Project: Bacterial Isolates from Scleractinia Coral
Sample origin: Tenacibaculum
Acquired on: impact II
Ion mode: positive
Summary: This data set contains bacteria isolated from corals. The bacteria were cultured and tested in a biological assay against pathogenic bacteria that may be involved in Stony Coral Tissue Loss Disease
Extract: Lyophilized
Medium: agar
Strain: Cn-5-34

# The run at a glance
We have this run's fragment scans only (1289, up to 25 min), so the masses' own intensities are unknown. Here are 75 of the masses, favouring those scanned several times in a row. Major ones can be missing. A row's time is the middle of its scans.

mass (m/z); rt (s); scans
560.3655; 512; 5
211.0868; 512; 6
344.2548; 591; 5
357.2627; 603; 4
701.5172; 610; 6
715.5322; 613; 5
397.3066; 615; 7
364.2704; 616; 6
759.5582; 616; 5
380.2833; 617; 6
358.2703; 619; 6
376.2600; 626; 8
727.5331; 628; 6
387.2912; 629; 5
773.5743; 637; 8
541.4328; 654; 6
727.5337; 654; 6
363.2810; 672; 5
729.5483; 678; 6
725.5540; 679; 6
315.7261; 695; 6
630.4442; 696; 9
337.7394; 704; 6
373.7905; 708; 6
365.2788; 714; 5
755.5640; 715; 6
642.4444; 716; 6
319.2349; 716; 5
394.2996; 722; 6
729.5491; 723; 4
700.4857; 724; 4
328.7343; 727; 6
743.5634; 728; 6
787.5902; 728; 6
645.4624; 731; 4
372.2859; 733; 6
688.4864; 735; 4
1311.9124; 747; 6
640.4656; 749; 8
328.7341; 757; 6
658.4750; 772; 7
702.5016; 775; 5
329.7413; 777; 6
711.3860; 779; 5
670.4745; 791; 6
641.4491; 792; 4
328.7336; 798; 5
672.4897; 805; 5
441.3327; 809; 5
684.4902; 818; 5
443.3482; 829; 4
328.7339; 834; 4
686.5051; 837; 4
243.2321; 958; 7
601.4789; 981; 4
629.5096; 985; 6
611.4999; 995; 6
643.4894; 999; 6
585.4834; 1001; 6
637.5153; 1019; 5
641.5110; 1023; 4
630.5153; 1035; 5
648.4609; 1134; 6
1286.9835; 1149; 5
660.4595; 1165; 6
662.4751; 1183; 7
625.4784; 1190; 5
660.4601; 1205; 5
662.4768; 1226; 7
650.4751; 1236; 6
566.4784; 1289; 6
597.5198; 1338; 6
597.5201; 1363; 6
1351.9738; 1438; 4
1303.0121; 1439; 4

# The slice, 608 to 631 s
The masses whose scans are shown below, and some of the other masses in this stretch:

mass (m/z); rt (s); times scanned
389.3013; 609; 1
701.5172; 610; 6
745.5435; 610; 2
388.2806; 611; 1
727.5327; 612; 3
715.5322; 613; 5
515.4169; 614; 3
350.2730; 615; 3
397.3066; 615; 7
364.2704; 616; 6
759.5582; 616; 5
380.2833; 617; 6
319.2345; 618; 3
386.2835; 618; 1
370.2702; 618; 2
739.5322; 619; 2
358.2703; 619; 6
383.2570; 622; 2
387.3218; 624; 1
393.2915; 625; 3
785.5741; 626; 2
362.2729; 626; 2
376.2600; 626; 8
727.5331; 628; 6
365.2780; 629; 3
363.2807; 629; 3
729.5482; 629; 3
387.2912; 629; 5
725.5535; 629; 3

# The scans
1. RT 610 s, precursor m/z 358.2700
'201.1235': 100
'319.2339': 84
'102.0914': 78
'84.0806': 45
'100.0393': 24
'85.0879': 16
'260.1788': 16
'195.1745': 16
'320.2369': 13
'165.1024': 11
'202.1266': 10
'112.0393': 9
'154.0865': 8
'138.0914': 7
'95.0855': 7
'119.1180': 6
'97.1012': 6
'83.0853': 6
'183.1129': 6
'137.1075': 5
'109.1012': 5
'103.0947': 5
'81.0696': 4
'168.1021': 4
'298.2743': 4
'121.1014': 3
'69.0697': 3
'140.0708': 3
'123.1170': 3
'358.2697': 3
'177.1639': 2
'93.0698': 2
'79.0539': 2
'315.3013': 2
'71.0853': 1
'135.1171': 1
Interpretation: Tentative composition C18H36N3O4+. This spectrum alone may not be enough to confirm it.
Fragment ions: 358.2697 C18H36N3O4+ (precursor); 195.1745 C13H23O+; 183.1129 C9H15N2O2+; 168.1021 C9H14NO2+; 154.0865 C8H12NO2+; 138.0914 C8H12NO+; 137.1075 C8H13N2+; 119.1180 C5H15N2O+; 112.0393 C5H6NO2+; 109.1012 C8H13+; 102.0914 C5H12NO+; 100.0393 C4H6NO2+; 97.1012 C7H13+; 95.0855 C7H11+; 84.0806 C5H10N+; 83.0853 C6H11+; 81.0696 C6H9+

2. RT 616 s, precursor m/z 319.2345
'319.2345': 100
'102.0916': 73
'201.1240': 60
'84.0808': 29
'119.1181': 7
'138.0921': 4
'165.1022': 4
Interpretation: Ion formula C14H31N4O4+; adduct and structure open. Possibly formed in the source.
Fragment ions: 319.2345 C14H31N4O4+ (precursor); 138.0921 C8H12NO+; 119.1181 C5H15N2O+; 102.0916 C5H12NO+; 84.0808 C5H10N+

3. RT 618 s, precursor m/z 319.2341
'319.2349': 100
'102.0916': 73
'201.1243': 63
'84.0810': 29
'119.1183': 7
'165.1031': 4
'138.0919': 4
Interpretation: Ion formula C14H31N4O4+; adduct and structure open. Possibly formed in the source.
Fragment ions: 319.2349 C14H31N4O4+ (precursor); 138.0919 C8H12NO+; 119.1183 C5H15N2O+; 102.0916 C5H12NO+; 84.0810 C5H10N+

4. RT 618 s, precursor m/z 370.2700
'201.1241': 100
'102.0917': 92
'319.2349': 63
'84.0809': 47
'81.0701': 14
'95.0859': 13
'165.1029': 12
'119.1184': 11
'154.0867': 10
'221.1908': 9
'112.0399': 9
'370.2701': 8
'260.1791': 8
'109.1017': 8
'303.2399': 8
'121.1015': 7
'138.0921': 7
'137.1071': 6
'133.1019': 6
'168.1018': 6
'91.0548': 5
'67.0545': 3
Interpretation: Tentative composition C19H36N3O4+.
Fragment ions: 370.2701 C19H36N3O4+ (precursor); 221.1908 C15H25O+; 168.1018 C9H14NO2+; 154.0867 C8H12NO2+; 138.0921 C8H12NO+; 137.1071 C8H13N2+; 133.1019 C10H13+; 121.1015 C9H13+; 119.1184 C5H15N2O+; 112.0399 C5H6NO2+; 109.1017 C8H13+; 102.0917 C5H12NO+; 95.0859 C7H11+; 91.0548 C7H7+; 84.0809 C5H10N+; 81.0701 C6H9+

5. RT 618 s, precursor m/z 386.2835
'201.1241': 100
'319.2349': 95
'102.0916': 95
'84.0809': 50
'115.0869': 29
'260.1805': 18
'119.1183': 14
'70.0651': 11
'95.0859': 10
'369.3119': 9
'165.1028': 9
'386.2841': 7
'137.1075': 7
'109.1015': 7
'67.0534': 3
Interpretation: Fragments with one fitting formula: 137.1075 C8H13N2+, 119.1183 C5H15N2O+, 115.0869 C5H11N2O+, 109.1015 C8H13+, 102.0916 C5H12NO+, 95.0859 C7H11+, 84.0809 C5H10N+, 70.0651 C4H8N+. Possible markers: 84.0809 (lysine or pipecolate immonium).

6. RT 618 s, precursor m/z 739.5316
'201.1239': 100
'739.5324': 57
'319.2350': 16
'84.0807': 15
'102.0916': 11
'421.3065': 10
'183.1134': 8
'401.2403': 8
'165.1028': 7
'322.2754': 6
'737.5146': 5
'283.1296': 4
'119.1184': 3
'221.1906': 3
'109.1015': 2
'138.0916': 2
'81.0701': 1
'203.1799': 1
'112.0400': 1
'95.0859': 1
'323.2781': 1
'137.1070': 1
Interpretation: Fragments with one fitting formula: 102.0916 C5H12NO+, 84.0807 C5H10N+. Possible markers: 84.0807 (lysine or pipecolate immonium).

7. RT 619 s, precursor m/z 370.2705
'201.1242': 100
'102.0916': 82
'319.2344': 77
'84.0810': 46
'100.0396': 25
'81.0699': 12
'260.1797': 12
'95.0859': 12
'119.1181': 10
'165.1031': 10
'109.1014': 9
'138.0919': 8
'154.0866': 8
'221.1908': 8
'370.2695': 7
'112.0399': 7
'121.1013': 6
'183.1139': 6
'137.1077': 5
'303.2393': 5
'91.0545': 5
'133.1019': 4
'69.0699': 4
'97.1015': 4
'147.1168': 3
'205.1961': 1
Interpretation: Tentative composition C19H36N3O4+.
Fragment ions: 370.2695 C19H36N3O4+ (precursor); 221.1908 C15H25O+; 183.1139 C9H15N2O2+; 154.0866 C8H12NO2+; 138.0919 C8H12NO+; 137.1077 C8H13N2+; 133.1019 C10H13+; 121.1013 C9H13+; 119.1181 C5H15N2O+; 112.0399 C5H6NO2+; 109.1014 C8H13+; 102.0916 C5H12NO+; 100.0396 C4H6NO2+; 95.0859 C7H11+; 91.0545 C7H7+; 84.0810 C5H10N+; 81.0699 C6H9+

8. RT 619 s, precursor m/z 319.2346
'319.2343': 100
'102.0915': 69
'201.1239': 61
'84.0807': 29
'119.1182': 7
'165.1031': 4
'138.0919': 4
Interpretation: Ion formula C14H31N4O4+; adduct and structure open. Possibly formed in the source.
Fragment ions: 319.2343 C14H31N4O4+ (precursor); 138.0919 C8H12NO+; 119.1182 C5H15N2O+; 102.0915 C5H12NO+; 84.0807 C5H10N+

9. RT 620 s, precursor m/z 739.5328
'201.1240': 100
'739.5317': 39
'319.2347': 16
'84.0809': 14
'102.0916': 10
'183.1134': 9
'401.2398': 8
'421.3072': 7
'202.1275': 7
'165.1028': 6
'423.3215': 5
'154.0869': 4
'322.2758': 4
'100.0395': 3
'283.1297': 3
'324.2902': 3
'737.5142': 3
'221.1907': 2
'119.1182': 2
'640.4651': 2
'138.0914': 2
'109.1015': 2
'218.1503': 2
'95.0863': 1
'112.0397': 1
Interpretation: Fragments with one fitting formula: 102.0916 C5H12NO+, 84.0809 C5H10N+.

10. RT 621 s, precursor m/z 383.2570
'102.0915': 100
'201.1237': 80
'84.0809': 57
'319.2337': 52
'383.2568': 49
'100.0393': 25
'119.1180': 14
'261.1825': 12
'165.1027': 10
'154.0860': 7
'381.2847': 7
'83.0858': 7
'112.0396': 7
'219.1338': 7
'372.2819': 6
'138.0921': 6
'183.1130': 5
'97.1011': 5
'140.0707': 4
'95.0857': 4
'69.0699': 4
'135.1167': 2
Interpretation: Fragments with one fitting formula: 138.0921 C8H12NO+, 119.1180 C5H15N2O+, 112.0396 C5H6NO2+, 100.0393 C4H6NO2+, 84.0809 C5H10N+, 83.0858 C6H11+. Possible markers: 84.0809 (lysine or pipecolate immonium).

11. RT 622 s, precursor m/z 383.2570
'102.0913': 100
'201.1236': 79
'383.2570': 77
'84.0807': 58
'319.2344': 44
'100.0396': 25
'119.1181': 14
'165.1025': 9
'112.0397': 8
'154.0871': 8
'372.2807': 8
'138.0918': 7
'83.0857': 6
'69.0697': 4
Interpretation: Fragments with one fitting formula: 154.0871 C8H12NO2+, 138.0918 C8H12NO+, 119.1181 C5H15N2O+, 112.0397 C5H6NO2+, 100.0396 C4H6NO2+, 84.0807 C5H10N+, 83.0857 C6H11+. Possible markers: 84.0807 (lysine or pipecolate immonium).

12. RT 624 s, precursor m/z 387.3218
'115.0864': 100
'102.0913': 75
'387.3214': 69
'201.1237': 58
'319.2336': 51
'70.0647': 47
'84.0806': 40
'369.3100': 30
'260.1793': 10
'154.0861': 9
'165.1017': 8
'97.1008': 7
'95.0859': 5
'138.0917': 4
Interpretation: Likely formula C21H42N2O4 ([M+H]+, ion C21H43N2O4+).
Fragment ions: 387.3214 C21H43N2O4+ (precursor); 369.3100 C21H41N2O3+; 154.0861 C8H12NO2+; 138.0917 C8H12NO+; 115.0864 C5H11N2O+; 102.0913 C5H12NO+; 97.1008 C7H13+; 95.0859 C7H11+; 84.0806 C5H10N+; 70.0647 C4H8N+

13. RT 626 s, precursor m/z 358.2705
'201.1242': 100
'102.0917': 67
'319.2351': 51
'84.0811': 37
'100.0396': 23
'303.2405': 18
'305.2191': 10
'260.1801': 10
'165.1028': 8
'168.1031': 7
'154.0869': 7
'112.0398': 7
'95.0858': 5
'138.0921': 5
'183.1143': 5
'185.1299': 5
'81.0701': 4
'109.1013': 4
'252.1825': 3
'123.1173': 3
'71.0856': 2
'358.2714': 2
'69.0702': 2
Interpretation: Fragments with one fitting formula: 154.0869 C8H12NO2+, 138.0921 C8H12NO+, 112.0398 C5H6NO2+, 102.0917 C5H12NO+, 100.0396 C4H6NO2+, 95.0858 C7H11+, 84.0811 C5H10N+. Possible markers: 84.0811 (lysine or pipecolate immonium).

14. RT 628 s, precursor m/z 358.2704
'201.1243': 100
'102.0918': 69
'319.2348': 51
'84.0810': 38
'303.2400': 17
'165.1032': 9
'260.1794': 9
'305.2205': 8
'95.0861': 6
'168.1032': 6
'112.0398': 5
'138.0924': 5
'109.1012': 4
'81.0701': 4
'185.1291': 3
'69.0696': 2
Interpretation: Fragments with one fitting formula: 112.0398 C5H6NO2+, 102.0918 C5H12NO+, 95.0861 C7H11+, 84.0810 C5H10N+. Possible markers: 84.0810 (lysine or pipecolate immonium).

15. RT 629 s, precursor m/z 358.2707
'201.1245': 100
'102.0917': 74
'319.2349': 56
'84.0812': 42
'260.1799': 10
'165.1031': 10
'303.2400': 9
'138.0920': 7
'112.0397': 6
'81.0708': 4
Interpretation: Fragments with one fitting formula: 138.0920 C8H12NO+, 112.0397 C5H6NO2+, 102.0917 C5H12NO+, 84.0812 C5H10N+. Possible markers: 84.0812 (lysine or pipecolate immonium).

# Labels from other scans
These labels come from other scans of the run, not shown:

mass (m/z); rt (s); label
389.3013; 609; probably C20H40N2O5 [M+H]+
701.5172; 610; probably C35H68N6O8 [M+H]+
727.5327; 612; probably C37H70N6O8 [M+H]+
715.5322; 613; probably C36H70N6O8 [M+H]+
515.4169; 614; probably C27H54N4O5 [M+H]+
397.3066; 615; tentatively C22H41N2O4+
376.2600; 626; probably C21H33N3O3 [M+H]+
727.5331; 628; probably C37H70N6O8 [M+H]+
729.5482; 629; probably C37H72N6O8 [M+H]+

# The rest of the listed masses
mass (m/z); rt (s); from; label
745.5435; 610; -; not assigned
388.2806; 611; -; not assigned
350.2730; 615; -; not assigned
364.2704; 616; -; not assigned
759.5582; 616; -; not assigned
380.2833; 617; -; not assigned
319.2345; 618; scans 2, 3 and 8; C14H31N4O4+
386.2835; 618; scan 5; not assigned
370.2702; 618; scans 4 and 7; tentatively C19H36N3O4+
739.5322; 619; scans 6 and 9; not assigned
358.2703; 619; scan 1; tentatively C18H36N3O4+
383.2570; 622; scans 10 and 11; not assigned
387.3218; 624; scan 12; probably C21H42N2O4 [M+H]+
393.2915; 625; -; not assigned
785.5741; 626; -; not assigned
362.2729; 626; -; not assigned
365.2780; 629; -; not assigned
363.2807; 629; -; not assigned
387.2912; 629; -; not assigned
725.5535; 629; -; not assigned